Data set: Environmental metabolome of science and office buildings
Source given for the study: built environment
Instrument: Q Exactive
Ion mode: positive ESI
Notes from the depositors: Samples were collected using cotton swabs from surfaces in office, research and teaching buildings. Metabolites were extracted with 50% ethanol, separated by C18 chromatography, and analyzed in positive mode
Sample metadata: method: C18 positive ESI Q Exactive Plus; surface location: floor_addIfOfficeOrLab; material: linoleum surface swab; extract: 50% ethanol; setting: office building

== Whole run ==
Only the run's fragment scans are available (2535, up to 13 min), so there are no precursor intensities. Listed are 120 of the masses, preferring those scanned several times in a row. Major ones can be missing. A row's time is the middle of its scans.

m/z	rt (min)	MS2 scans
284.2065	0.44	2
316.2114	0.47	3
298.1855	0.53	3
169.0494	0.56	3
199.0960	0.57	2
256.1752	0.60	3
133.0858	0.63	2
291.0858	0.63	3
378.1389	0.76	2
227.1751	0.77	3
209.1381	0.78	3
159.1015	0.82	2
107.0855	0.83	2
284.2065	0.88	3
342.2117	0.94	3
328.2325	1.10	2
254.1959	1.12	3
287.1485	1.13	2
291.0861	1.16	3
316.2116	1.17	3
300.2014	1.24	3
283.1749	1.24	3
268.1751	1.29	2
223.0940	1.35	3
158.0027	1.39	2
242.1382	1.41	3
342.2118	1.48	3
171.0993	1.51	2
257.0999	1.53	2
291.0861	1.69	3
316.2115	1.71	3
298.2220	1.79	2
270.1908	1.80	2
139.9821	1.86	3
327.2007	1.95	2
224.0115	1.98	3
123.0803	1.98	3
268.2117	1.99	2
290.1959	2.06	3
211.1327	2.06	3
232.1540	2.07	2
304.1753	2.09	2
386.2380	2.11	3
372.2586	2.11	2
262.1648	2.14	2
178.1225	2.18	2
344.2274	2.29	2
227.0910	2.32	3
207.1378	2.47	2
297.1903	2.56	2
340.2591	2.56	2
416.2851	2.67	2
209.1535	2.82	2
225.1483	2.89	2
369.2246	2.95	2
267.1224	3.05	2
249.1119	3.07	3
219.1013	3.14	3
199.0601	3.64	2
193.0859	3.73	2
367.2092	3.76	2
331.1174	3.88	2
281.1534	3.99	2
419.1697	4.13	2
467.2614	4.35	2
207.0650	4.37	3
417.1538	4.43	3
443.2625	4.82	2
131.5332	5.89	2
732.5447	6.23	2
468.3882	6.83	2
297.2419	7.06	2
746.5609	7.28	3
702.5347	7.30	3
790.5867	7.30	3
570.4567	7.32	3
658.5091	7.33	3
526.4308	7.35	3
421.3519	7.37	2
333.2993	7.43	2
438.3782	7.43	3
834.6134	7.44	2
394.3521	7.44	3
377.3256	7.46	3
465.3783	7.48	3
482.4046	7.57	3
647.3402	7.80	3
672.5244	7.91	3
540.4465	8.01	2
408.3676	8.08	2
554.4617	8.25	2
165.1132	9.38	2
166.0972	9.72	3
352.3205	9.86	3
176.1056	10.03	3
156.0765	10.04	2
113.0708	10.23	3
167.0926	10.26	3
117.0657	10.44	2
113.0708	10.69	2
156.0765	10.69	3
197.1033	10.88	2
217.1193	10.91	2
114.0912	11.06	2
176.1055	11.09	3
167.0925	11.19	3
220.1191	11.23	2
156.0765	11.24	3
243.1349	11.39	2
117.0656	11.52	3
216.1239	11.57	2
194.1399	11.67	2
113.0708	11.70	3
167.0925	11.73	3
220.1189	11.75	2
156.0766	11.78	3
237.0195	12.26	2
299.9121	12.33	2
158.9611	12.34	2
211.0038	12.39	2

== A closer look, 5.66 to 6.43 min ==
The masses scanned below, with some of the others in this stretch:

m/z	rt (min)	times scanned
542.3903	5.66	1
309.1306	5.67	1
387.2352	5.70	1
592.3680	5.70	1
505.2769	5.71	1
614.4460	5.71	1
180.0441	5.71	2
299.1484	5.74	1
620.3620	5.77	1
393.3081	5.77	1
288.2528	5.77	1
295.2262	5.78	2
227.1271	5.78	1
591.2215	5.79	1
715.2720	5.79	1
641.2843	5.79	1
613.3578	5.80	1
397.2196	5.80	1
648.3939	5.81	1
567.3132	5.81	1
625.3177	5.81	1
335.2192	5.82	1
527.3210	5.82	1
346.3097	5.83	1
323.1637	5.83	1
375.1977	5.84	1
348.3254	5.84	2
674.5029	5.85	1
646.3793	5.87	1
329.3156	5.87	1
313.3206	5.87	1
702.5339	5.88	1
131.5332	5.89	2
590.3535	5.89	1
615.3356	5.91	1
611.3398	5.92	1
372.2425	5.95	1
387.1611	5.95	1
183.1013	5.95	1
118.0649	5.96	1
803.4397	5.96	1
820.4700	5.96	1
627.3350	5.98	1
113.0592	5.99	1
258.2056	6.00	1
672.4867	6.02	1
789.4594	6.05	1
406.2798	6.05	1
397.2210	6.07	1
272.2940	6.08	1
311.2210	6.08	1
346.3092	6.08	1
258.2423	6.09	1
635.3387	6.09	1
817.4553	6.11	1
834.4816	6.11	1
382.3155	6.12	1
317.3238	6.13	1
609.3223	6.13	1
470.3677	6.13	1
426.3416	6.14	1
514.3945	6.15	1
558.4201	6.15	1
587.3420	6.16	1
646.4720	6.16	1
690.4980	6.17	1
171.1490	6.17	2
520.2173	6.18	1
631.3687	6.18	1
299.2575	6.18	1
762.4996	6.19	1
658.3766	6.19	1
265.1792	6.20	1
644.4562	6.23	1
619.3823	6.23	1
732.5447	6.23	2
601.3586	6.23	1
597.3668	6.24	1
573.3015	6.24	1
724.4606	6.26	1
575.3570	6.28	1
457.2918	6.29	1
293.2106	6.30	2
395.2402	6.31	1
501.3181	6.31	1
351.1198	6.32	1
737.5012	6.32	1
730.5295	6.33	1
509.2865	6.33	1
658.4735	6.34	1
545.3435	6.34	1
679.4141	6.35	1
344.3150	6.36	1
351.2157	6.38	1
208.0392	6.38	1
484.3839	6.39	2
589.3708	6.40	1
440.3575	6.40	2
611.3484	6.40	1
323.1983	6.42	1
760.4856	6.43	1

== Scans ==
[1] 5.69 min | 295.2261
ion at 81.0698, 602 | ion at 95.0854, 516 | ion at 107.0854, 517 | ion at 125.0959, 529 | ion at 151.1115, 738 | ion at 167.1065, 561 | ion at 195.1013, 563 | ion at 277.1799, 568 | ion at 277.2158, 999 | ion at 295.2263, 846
Ion C18H31O3+, likely [M+H]+ of C18H30O3; structure open.
Peak formulas, by exact mass: 295.2263 C18H31O3+ precursor; 277.2158 C18H29O2+ loss of H2O; 195.1013 C11H15O3+ loss of C7H16; 167.1065 C10H15O2+ loss of C8H16O; 151.1115 C10H15O+ loss of C8H16O2; 125.0959 C8H13O+ loss of C10H18O2; 107.0854 C8H11+ loss of C10H20O3; 95.0854 C7H11+; 81.0698 C6H9+

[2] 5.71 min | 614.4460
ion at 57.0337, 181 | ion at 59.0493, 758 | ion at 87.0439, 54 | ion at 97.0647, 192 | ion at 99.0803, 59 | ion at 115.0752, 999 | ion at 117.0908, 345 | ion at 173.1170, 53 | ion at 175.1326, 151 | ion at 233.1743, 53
Ion C30H64NO11+, likely [M+NH4]+ of C30H60O11; structure open.
Structure candidates for C30H60O11 [M+NH4]+, most likely first: CC(O)COC(C)COC(C)COC(C)COC(C)COC(C)COC(C)COC(C)COC(C)COCC1CO1 (in silico) 0.13; not listed 0.87
Peak formulas, by exact mass: 233.1743 C12H25O4+; 175.1326 C9H19O3+; 173.1170 C9H17O3+; 117.0908 C6H13O2+; 115.0752 C6H11O2+; 99.0803 C6H11O+; 97.0647 C6H9O+; 87.0439 C4H7O2+; 59.0493 C3H7O+; 57.0337 C3H5O+

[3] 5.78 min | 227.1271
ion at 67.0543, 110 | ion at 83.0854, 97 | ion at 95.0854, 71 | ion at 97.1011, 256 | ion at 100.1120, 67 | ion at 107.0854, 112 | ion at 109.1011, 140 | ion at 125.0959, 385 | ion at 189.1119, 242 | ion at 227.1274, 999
Ion formula C12H19O4+; adduct and structure open.
Peak formulas, by exact mass: 227.1274 C12H19O4+ precursor; 189.1119 C9H17O4+ loss of C3H2; 125.0959 C8H13O+ loss of C4H6O3; 109.1011 C8H13+ loss of C4H6O4; 107.0854 C8H11+ loss of C4H8O4; 97.1011 C7H13+ loss of C5H6O4; 95.0854 C7H11+ loss of C5H8O4; 83.0854 C6H11+ loss of C6H8O4; 67.0543 C5H7+ loss of C7H12O4

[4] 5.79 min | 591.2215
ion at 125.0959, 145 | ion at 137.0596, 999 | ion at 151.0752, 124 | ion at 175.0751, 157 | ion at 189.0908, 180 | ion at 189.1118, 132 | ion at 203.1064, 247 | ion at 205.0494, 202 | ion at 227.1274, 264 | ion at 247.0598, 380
Ranked ion formulas (unconfirmed): C33H35O10+, score 0.80. If right, neutral C33H34O10, [M+H]+. If C33H35O10+: assigned ions: 247.0598 C13H11O5+, 227.1274 C12H19O4+, 205.0494 C11H9O4+, 203.1064 C13H15O2+, 189.1118 C9H17O4+, 189.0908 C12H13O2+, 175.0751 C11H11O2+, 151.0752 C9H11O2+, 137.0596 C8H9O2+, 125.0959 C8H13O+.

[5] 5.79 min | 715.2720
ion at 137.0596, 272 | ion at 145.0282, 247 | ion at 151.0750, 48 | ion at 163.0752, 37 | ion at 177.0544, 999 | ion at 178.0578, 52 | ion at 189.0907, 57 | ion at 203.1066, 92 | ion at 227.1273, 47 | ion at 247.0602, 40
Best ion formula, uncertain: C40H43O12+.
Peak formulas, by exact mass: 227.1273 C12H19O4+; 203.1066 C13H15O2+; 189.0907 C12H13O2+; 177.0544 C10H9O3+; 151.0750 C9H11O2+; 145.0282 C9H5O2+; 137.0596 C8H9O2+

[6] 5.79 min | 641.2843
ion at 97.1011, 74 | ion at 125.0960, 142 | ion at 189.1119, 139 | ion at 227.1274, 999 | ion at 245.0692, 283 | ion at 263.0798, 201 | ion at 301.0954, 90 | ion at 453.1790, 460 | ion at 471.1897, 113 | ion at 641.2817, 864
Fragments with one fitting formula: 125.0960 C8H13O+, 97.1011 C7H13+.

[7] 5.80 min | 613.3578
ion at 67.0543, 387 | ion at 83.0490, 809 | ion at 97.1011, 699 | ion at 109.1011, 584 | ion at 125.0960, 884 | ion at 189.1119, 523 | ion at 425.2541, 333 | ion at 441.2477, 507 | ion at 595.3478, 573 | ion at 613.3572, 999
Best ion formula, uncertain: C32H53O11+. This ion alone may not settle the call.
Peak formulas, by exact mass: 613.3572 C32H53O11+ precursor; 595.3478 C32H51O10+ loss of H2O; 441.2477 C23H37O8+ loss of C9H16O3; 425.2541 C23H37O7+ loss of C9H16O4; 189.1119 C9H17O4+; 125.0960 C8H13O+; 109.1011 C8H13+; 97.1011 C7H13+; 83.0490 C5H7O+; 67.0543 C5H7+

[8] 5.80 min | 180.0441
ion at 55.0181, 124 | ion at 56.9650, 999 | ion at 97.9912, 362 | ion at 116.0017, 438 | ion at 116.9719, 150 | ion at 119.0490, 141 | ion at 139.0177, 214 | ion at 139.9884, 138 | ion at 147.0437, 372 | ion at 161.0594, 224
Fragments with one fitting formula: 55.0181 C3H3O+.

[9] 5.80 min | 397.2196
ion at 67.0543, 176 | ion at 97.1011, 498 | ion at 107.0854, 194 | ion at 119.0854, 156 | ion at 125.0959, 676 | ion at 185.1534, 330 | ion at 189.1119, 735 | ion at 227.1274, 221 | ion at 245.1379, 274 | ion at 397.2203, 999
Fragments with one fitting formula: 125.0959 C8H13O+, 119.0854 C9H11+, 107.0854 C8H11+, 97.1011 C7H13+, 67.0543 C5H7+. Ranked ion formulas (unconfirmed): C19H34NaO7+, score 0.21.

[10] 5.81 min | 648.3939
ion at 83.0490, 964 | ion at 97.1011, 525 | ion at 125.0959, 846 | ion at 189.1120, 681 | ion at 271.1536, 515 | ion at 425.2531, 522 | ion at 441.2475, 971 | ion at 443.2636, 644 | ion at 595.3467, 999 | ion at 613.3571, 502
Ion C32H58NO12+, likely [M+NH4]+ of C32H54O12; structure open.
Peak formulas, by exact mass: 613.3571 C32H53O11+ loss of H2O + NH3; 595.3467 C32H51O10+ loss of 2 H2O + NH3; 443.2636 C23H39O8+; 441.2475 C23H37O8+; 425.2531 C23H37O7+; 271.1536 C14H23O5+; 189.1120 C9H17O4+; 125.0959 C8H13O+; 97.1011 C7H13+; 83.0490 C5H7O+

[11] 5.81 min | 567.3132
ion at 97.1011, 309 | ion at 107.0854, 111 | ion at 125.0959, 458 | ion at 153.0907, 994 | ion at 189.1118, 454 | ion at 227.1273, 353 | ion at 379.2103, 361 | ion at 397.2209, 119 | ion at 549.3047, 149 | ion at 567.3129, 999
Best ion formula, uncertain: C30H47O10+. This ion alone may not settle the call.
Peak formulas, by exact mass: 567.3129 C30H47O10+ precursor; 549.3047 C30H45O9+ loss of H2O; 397.2209 C21H33O7+ loss of C9H14O3; 379.2103 C21H31O6+ loss of C9H16O4; 227.1273 C12H19O4+; 189.1118 C9H17O4+; 153.0907 C9H13O2+; 125.0959 C8H13O+; 107.0854 C8H11+; 97.1011 C7H13+

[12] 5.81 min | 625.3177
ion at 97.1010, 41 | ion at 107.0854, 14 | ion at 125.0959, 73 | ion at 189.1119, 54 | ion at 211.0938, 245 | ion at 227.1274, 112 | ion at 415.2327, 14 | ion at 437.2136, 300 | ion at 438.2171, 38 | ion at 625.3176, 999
Best ion formula, uncertain: C30H50NaO12+.
Peak formulas, by exact mass: 625.3176 C30H50NaO12+ precursor; 437.2136 C21H34NaO8+ loss of C9H16O4; 415.2327 C21H35O8+; 227.1274 C12H19O4+; 211.0938 C9H16NaO4+; 189.1119 C9H17O4+; 125.0959 C8H13O+; 107.0854 C8H11+; 97.1010 C7H13+

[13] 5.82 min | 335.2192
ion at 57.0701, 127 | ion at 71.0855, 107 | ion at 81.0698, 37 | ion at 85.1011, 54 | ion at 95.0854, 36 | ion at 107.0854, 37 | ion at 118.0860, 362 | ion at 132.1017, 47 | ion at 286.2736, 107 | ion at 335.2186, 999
Best ion formula, uncertain: C18H32NaO4+. A better scan would help confirm this.

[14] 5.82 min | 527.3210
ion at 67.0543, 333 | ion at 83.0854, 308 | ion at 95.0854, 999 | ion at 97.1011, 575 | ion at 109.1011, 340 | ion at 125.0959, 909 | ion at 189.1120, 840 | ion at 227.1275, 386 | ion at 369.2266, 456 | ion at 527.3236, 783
Level 4: C28H47O9+.
Peak formulas, by exact mass: 527.3236 C28H47O9+ precursor; 369.2266 C20H33O6+ loss of C8H14O3; 227.1275 C12H19O4+; 189.1120 C9H17O4+; 125.0959 C8H13O+; 109.1011 C8H13+; 97.1011 C7H13+; 95.0854 C7H11+; 83.0854 C6H11+; 67.0543 C5H7+

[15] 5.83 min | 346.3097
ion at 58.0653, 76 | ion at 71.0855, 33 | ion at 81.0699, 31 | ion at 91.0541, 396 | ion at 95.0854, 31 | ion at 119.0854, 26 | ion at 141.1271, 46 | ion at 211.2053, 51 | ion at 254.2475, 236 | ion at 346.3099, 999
Ion C23H40NO+, likely [M]+ of C23H40NO; structure open. Likely class: Benzene and substituted derivatives.
Structure candidates for C23H40NO [M]+, most likely first: CC(=O)CCCCCCCCCCCC[N+](C)(C)Cc1ccccc1 0.11; not listed 0.89
Peak formulas, by exact mass: 346.3099 C23H40NO+ precursor; 254.2475 C16H32NO+ loss of C7H8; 211.2053 C14H27O+ loss of C9H13N; 141.1271 C9H17O+; 119.0854 C9H11+; 95.0854 C7H11+; 91.0541 C7H7+; 81.0699 C6H9+; 71.0855 C5H11+; 58.0653 C3H8N+

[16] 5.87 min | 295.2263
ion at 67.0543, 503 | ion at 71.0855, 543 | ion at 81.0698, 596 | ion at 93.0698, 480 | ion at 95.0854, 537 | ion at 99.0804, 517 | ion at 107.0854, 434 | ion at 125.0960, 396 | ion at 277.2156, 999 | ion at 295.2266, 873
Ion formula C18H31O3+; adduct and structure open.
Peak formulas, by exact mass: 295.2266 C18H31O3+ precursor; 277.2156 C18H29O2+ loss of H2O; 125.0960 C8H13O+ loss of C10H18O2; 107.0854 C8H11+ loss of C10H20O3; 99.0804 C6H11O+ loss of C12H20O2; 95.0854 C7H11+; 93.0698 C7H9+; 81.0698 C6H9+; 71.0855 C5H11+; 67.0543 C5H7+

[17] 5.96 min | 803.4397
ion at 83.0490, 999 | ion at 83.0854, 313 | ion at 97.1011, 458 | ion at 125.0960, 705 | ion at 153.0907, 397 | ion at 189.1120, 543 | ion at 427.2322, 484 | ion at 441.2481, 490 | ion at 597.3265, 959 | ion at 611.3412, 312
Fragments with one fitting formula: 125.0960 C8H13O+, 97.1011 C7H13+, 83.0854 C6H11+, 83.0490 C5H7O+.

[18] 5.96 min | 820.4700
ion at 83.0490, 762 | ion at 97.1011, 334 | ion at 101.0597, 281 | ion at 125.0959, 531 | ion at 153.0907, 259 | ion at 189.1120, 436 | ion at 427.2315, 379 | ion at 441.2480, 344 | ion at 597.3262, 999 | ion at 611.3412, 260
Fragments with one fitting formula: 125.0959 C8H13O+, 101.0597 C5H9O2+, 97.1011 C7H13+, 83.0490 C5H7O+.

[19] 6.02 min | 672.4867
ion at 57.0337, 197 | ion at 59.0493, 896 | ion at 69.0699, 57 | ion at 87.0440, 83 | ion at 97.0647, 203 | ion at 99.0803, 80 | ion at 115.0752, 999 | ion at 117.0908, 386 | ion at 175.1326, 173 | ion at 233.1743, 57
Ion C33H70NO12+, likely [M+NH4]+ of C33H66O12; structure open. Likely class: Organooxygen compounds.
Structure candidates, most likely first: CC(O)COC(C)COC(C)COC(C)COC(C)COC(C)COC(C)COC(C)COC(C)COC(C)COCC1CO1 as [M+NH4]+ (in silico) 0.15; CC(O)COC(C)COC(C)COCCN(CCOCC(C)OCC(C)OCC(C)O)CCOC(C)COC(C)COC(C)CO as [M+H]+ 0.13; not listed 0.72
Peak formulas, by exact mass: 233.1743 C12H25O4+; 175.1326 C9H19O3+; 117.0908 C6H13O2+; 115.0752 C6H11O2+; 99.0803 C6H11O+; 97.0647 C6H9O+; 87.0440 C4H7O2+; 69.0699 C5H9+; 59.0493 C3H7O+; 57.0337 C3H5O+

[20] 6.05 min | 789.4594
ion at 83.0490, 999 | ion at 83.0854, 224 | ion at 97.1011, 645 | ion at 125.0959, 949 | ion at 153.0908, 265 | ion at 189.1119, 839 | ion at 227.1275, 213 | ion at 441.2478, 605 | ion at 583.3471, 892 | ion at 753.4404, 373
Fragments with one fitting formula: 153.0908 C9H13O2+, 125.0959 C8H13O+, 97.1011 C7H13+, 83.0854 C6H11+, 83.0490 C5H7O+.

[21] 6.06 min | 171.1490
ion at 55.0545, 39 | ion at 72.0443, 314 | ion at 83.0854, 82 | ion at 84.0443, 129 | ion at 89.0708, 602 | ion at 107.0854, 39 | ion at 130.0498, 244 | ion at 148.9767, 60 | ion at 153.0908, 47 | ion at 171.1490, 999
Ion C9H19N2O+, likely [M+H]+ of C9H18N2O; structure open.
Structure candidates for C9H18N2O [M+H]+, most likely first: 3-Cyclohexyl-1,1-dimethylurea, CN(C)C(=O)NC1CCCCC1 0.14; not listed 0.86
Peak formulas, by exact mass: 171.1490 C9H19N2O+ precursor; 107.0854 C8H11+; 89.0708 C3H9N2O+ loss of C6H10; 84.0443 C4H6NO+ loss of C5H13N; 83.0854 C6H11+ loss of C3H8N2O; 72.0443 C3H6NO+ loss of C6H13N; 55.0545 C4H7+ loss of C5H12N2O

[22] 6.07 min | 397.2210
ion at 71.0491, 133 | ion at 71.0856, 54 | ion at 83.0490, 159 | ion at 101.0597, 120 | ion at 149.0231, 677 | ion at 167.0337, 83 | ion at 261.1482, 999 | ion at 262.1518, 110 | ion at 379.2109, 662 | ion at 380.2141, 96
Precursor ion composition C21H33O7+; no structure assigned.
Peak formulas, by exact mass: 379.2109 C21H31O6+ loss of H2O; 261.1482 C16H21O3+ loss of C5H12O4; 167.0337 C8H7O4+; 149.0231 C8H5O3+; 101.0597 C5H9O2+; 83.0490 C5H7O+; 71.0856 C5H11+; 71.0491 C4H7O+

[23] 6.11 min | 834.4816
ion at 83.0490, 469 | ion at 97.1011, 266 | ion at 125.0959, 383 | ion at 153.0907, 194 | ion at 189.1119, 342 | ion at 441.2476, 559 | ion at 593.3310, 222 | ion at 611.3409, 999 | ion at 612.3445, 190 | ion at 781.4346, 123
Fragments with one fitting formula: 125.0959 C8H13O+, 97.1011 C7H13+, 83.0490 C5H7O+.

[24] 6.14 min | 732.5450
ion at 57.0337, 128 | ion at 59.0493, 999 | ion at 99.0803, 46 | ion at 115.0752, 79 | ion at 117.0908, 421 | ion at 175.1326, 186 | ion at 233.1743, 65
Best structure, with high confidence: PPG (12), CC(O)COC(C)COC(C)COC(C)COC(C)COC(C)COC(C)COC(C)COC(C)COC(C)COC(C)COC(C)CO (C36H74O13, [M+NH4]+). Likely class: Organooxygen compounds.
Structure candidates for C36H74O13 [M+NH4]+, most likely first: PPG (12), CC(O)COC(C)COC(C)COC(C)COC(C)COC(C)COC(C)COC(C)COC(C)COC(C)COC(C)COC(C)CO 0.95; not listed 0.05
Peak formulas, by exact mass: 233.1743 C12H25O4+; 175.1326 C9H19O3+; 117.0908 C6H13O2+; 115.0752 C6H11O2+; 99.0803 C6H11O+; 59.0493 C3H7O+; 57.0337 C3H5O+

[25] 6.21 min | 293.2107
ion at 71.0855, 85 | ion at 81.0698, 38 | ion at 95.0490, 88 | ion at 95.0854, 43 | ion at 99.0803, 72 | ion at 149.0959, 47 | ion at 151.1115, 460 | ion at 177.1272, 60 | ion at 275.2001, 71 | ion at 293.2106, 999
Ion formula C18H29O3+; adduct and structure open.
Peak formulas, by exact mass: 293.2106 C18H29O3+ precursor; 275.2001 C18H27O2+ loss of H2O; 177.1272 C12H17O+ loss of C6H12O2; 151.1115 C10H15O+ loss of C8H14O2; 149.0959 C10H13O+ loss of C8H16O2; 99.0803 C6H11O+ loss of C12H18O2; 95.0854 C7H11+ loss of C11H18O3; 95.0490 C6H7O+ loss of C12H22O2; 81.0698 C6H9+; 71.0855 C5H11+

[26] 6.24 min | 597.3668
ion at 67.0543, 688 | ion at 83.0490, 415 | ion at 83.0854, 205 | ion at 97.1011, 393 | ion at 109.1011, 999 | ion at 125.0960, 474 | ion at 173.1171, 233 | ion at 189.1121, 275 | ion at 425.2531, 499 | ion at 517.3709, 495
Fragments with one fitting formula: 173.1171 C9H17O3+, 125.0960 C8H13O+, 109.1011 C8H13+, 97.1011 C7H13+, 83.0854 C6H11+, 83.0490 C5H7O+, 67.0543 C5H7+.

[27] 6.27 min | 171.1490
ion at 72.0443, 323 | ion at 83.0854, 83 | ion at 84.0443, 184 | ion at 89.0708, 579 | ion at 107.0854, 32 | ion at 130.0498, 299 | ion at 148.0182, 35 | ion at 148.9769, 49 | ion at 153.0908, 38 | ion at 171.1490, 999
Ion C9H19N2O+, likely [M+H]+ of C9H18N2O; structure open.
Structure candidates for C9H18N2O [M+H]+, most likely first: 3-Cyclohexyl-1,1-dimethylurea, CN(C)C(=O)NC1CCCCC1 0.14; not listed 0.86
Peak formulas, by exact mass: 171.1490 C9H19N2O+ precursor; 107.0854 C8H11+; 89.0708 C3H9N2O+ loss of C6H10; 84.0443 C4H6NO+ loss of C5H13N; 83.0854 C6H11+ loss of C3H8N2O; 72.0443 C3H6NO+ loss of C6H13N

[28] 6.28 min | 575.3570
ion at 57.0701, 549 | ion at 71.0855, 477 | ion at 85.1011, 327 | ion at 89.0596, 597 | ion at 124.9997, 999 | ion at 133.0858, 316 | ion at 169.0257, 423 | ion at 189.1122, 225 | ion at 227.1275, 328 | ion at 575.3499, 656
Fragments with one fitting formula: 133.0858 C6H13O3+, 89.0596 C4H9O2+, 85.1011 C6H13+, 71.0855 C5H11+, 57.0701 C4H9+. Often a marker: 133.0858 (polyethylene glycol unit), 89.0596 (polyethylene glycol unit); isomers are possible.

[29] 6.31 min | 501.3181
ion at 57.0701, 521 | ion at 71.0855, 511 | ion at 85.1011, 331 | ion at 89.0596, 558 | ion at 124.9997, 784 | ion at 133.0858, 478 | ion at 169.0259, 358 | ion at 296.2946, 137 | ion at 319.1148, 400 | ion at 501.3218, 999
Fragments with one fitting formula: 133.0858 C6H13O3+, 89.0596 C4H9O2+, 85.1011 C6H13+, 71.0855 C5H11+, 57.0701 C4H9+. Often a marker: 133.0858 (polyethylene glycol unit), 89.0596 (polyethylene glycol unit); isomers are possible. Ranked ion formulas (unconfirmed): C28H46NaO6+, score 0.27; C25H50KO7+, score 0.10.

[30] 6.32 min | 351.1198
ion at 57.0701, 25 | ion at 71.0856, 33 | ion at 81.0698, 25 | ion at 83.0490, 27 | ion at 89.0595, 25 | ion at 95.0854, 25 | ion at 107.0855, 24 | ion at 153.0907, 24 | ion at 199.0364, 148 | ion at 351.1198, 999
Best ion formula, uncertain: C19H20NaO5+.
Peak formulas, by exact mass: 351.1198 C19H20NaO5+ precursor; 199.0364 C10H8NaO3+ loss of C9H12O2; 153.0907 C9H13O2+ loss of C10H7NaO3; 107.0855 C8H11+; 95.0854 C7H11+; 83.0490 C5H7O+; 81.0698 C6H9+; 71.0856 C5H11+; 57.0701 C4H9+

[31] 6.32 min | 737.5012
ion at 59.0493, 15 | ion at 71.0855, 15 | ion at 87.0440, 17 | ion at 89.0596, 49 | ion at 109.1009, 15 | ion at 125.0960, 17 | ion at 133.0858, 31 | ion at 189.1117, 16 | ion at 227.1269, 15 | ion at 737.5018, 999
[M+Na]+ of C36H74O13, probably PPG (12), CC(O)COC(C)COC(C)COC(C)COC(C)COC(C)COC(C)COC(C)COC(C)COC(C)COC(C)COC(C)CO. Likely class: Organooxygen compounds. This ion alone may not settle the call.
Peak formulas, by exact mass: 737.5018 C36H74NaO13+ precursor; 227.1269 C12H19O4+; 189.1117 C9H17O4+; 133.0858 C6H13O3+; 125.0960 C8H13O+; 109.1009 C8H13+; 89.0596 C4H9O2+; 87.0440 C4H7O2+; 71.0855 C5H11+; 59.0493 C3H7O+

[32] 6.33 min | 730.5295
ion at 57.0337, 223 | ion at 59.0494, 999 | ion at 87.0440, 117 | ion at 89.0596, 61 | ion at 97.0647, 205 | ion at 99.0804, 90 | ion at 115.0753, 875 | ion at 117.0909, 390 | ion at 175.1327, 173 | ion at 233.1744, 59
Ion C36H76NO13+, likely [M+NH4]+ of C36H72O13; structure open.
Peak formulas, by exact mass: 233.1744 C12H25O4+; 175.1327 C9H19O3+; 117.0909 C6H13O2+; 115.0753 C6H11O2+; 99.0804 C6H11O+; 97.0647 C6H9O+; 89.0596 C4H9O2+; 87.0440 C4H7O2+; 59.0494 C3H7O+; 57.0337 C3H5O+

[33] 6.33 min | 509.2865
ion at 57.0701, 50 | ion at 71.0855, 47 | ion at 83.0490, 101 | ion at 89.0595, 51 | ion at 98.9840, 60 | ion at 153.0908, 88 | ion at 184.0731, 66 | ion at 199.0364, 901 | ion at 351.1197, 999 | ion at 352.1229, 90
Ranked ion formulas (unconfirmed): C24H46O9P+, score 0.65; C29H42NaO6+, score 0.11. If right, neutral C24H45O9P, [M+H]+. If C24H46O9P+: peaks explained: 351.1197 C14H24O8P+, 199.0364 C5H12O6P+, 153.0908 C9H13O2+, 98.9840 H4O4P+, 89.0595 C4H9O2+, 83.0490 C5H7O+, 71.0855 C5H11+, 57.0701 C4H9+.

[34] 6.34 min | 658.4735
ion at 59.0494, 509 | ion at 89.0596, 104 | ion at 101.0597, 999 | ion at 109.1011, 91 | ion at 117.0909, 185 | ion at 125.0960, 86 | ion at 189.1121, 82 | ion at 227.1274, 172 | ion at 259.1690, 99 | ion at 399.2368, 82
Fragments with one fitting formula: 125.0960 C8H13O+, 117.0909 C6H13O2+, 109.1011 C8H13+, 101.0597 C5H9O2+, 89.0596 C4H9O2+, 59.0494 C3H7O+.

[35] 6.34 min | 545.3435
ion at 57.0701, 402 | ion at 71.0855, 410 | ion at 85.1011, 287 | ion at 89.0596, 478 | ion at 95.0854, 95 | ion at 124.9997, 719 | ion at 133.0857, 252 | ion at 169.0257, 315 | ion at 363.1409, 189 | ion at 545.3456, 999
Ion C25H54O10P+, likely [M+H]+ of C25H53O10P; structure open. Likely class: Organic phosphoric acids and derivatives.
Structure candidates for C25H53O10P [M+H]+, most likely first: CCCCCCCCCCCCCOCCOCCOCCOCCOCCOCCOP(=O)(O)O 0.18; CC(C)CCCCCCCCCCOCCOCCOCCOCCOCCOCCOP(=O)(O)O 0.08; not listed 0.74
Peak formulas, by exact mass: 545.3456 C25H54O10P+ precursor; 363.1409 C12H28O10P+ loss of C13H26; 169.0257 C4H10O5P+; 133.0857 C6H13O3+; 124.9997 C2H6O4P+; 95.0854 C7H11+; 89.0596 C4H9O2+; 85.1011 C6H13+; 71.0855 C5H11+; 57.0701 C4H9+

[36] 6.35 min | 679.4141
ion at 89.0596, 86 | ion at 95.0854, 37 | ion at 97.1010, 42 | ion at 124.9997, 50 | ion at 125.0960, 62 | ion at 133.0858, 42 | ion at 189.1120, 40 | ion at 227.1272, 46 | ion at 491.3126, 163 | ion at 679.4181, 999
Fragments with one fitting formula: 133.0858 C6H13O3+, 125.0960 C8H13O+, 97.1010 C7H13+, 95.0854 C7H11+, 89.0596 C4H9O2+. Often a marker: 133.0858 (polyethylene glycol unit), 89.0596 (polyethylene glycol unit); isomers are possible.

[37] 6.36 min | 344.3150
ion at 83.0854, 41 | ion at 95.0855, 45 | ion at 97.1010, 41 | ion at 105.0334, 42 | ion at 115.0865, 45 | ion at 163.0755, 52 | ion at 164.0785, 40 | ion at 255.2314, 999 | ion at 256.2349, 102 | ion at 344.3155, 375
Ion C20H42NO3+, likely [M]+ of C20H42NO3; structure open.
Structure candidates for C20H42NO3 [M]+, most likely first: CCCCCCCCCCCCCC(=O)OCC[N+](C)(C)CCO (in silico) 0.13; not listed 0.87
Peak formulas, by exact mass: 344.3155 C20H42NO3+ precursor; 255.2314 C16H31O2+ loss of C4H11NO; 97.1010 C7H13+; 95.0855 C7H11+; 83.0854 C6H11+

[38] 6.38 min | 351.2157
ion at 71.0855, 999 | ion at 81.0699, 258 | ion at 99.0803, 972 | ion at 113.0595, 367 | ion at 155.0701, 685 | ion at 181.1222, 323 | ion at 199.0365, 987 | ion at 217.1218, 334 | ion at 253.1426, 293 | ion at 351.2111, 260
Ion C20H31O5+, likely [M+H]+ of C20H30O5; structure open.
Peak formulas, by exact mass: 253.1426 C14H21O4+ loss of C6H10O; 217.1218 C14H17O2+ loss of C6H14O3; 181.1222 C11H17O2+ loss of C9H14O3; 155.0701 C8H11O3+ loss of C12H20O2; 113.0595 C6H9O2+; 99.0803 C6H11O+; 81.0699 C6H9+; 71.0855 C5H11+

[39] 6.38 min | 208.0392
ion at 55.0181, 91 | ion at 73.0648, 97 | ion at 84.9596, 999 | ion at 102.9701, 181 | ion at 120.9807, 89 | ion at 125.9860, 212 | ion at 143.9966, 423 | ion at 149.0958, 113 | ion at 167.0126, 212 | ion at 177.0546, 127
Likely calcium adduct ion: CaC7H10N3O2+.

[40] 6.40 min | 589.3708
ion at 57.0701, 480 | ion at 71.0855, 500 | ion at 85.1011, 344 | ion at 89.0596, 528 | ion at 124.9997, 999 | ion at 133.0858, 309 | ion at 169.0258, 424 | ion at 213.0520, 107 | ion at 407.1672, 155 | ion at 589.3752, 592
Fragments with one fitting formula: 133.0858 C6H13O3+, 89.0596 C4H9O2+, 85.1011 C6H13+, 71.0855 C5H11+, 57.0701 C4H9+. Often a marker: 133.0858 (polyethylene glycol unit), 89.0596 (polyethylene glycol unit); isomers are possible. Ranked ion formulas (unconfirmed): C32H54NaO8+, score 0.23.

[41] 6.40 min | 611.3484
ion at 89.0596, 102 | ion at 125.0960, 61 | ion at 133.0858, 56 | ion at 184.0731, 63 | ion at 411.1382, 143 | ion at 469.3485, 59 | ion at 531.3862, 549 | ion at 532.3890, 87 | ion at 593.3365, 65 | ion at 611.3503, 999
Mass differences fit H2O to 593.3365. Fragments with one fitting formula: 133.0858 C6H13O3+, 125.0960 C8H13O+, 89.0596 C4H9O2+. Often a marker: 89.0596 (polyethylene glycol unit); isomers are possible.

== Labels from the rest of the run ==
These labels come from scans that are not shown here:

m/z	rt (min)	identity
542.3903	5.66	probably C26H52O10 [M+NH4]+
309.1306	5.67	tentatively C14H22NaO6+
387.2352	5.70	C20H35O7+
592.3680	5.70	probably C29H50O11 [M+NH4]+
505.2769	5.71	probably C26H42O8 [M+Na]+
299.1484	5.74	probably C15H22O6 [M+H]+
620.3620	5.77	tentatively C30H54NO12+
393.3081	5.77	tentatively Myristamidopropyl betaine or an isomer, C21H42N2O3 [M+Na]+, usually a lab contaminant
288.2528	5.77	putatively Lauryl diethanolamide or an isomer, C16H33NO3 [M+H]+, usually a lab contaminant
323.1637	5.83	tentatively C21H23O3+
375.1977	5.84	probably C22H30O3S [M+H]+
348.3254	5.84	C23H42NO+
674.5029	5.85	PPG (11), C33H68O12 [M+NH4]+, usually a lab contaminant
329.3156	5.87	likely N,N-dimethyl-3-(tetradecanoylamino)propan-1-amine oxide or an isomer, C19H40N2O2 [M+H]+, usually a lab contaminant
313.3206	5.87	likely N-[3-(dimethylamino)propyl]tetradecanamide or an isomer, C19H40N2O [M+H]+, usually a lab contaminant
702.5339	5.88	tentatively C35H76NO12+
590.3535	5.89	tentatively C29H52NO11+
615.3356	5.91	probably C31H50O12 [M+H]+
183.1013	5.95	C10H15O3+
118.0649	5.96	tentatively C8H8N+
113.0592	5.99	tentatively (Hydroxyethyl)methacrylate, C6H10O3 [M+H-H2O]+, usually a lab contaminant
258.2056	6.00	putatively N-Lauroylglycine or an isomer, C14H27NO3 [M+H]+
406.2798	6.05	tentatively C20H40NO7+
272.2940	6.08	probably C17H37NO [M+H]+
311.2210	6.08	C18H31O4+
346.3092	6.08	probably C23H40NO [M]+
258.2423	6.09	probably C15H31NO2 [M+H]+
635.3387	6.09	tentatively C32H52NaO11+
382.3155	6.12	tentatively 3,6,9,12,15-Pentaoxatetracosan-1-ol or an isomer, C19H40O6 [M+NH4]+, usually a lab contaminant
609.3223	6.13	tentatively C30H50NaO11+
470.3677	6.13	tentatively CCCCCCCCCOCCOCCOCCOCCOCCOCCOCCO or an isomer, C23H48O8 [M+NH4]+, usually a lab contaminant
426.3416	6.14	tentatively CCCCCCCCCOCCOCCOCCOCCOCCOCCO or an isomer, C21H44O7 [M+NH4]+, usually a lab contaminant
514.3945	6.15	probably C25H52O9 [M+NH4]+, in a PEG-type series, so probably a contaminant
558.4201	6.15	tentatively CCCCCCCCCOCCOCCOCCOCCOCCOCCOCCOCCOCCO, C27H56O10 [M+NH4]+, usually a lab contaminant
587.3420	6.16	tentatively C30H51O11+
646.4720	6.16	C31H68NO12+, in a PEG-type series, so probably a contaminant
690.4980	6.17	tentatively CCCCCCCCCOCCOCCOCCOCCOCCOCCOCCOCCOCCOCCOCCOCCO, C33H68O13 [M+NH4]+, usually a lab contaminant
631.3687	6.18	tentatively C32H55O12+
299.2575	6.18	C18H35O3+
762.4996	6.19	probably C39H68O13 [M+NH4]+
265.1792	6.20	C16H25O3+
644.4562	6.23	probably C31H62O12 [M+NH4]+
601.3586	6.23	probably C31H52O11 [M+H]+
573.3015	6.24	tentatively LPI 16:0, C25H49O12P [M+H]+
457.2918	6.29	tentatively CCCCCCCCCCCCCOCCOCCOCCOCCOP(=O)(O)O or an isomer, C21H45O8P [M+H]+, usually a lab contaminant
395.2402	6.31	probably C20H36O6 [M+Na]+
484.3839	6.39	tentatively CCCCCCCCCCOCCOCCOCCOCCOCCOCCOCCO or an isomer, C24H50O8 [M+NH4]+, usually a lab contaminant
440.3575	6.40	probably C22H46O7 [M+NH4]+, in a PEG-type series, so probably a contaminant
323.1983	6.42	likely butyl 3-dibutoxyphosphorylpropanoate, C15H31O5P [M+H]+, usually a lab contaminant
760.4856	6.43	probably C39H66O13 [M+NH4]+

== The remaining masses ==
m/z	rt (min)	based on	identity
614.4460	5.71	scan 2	probably C30H60O11 [M+NH4]+
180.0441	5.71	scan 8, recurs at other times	unlabelled (perhaps background, or a peak's tail)
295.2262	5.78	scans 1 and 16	probably C18H30O3 [M+H]+
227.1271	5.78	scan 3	C12H19O4+
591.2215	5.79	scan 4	unlabelled
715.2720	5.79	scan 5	tentatively C40H43O12+
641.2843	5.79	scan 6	unlabelled
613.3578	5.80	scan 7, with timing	probably [M+H-H2O]+ of the molecule that gives 648.3939 (C32H54O12)
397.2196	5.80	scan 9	unlabelled
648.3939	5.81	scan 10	probably C32H54O12 [M+NH4]+
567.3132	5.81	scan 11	tentatively C30H47O10+
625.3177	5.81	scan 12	tentatively C30H50NaO12+
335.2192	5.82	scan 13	tentatively C18H32NaO4+
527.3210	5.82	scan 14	C28H47O9+
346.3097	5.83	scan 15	probably C23H40NO [M]+
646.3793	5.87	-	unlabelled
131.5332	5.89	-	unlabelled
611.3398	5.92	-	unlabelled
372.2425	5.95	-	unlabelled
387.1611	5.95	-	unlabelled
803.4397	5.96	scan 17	unlabelled
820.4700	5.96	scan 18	unlabelled
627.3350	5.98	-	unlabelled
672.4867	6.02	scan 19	probably C33H66O12 [M+NH4]+
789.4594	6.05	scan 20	unlabelled
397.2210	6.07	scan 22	C21H33O7+
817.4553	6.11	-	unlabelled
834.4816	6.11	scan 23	unlabelled
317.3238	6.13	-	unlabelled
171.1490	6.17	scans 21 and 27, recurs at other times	probably C9H18N2O [M+H]+ (perhaps background, or a peak's tail)
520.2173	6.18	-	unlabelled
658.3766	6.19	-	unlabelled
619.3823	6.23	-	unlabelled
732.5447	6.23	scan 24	PPG (12), C36H74O13 [M+NH4]+, usually a lab contaminant
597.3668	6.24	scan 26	unlabelled
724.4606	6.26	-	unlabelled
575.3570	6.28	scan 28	unlabelled
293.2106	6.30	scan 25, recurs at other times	C18H29O3+ (perhaps background, or a peak's tail)
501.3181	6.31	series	probably an ethoxylated polymer, one of a series with steps of C2H4O
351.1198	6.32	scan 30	tentatively C19H20NaO5+
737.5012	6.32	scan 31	likely PPG (12), C36H74O13 [M+Na]+, usually a lab contaminant
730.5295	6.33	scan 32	probably C36H72O13 [M+NH4]+
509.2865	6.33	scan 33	unlabelled
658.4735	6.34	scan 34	unlabelled
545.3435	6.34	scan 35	probably C25H53O10P [M+H]+, in a PEG-type series, so probably a contaminant
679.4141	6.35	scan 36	unlabelled
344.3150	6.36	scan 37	probably C20H42NO3 [M]+
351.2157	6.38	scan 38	probably C20H30O5 [M+H]+
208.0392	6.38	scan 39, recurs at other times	probably a calcium adduct ion (perhaps background, or a peak's tail)
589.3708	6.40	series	probably an ethoxylated polymer, one of a series with steps of C2H4O
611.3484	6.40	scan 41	unlabelled

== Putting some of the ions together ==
- At 5.81 min, 2 masses probably come from one molecule, C32H54O12: 648.3939 [M+NH4]+ and 613.3578 [M+H-H2O]+.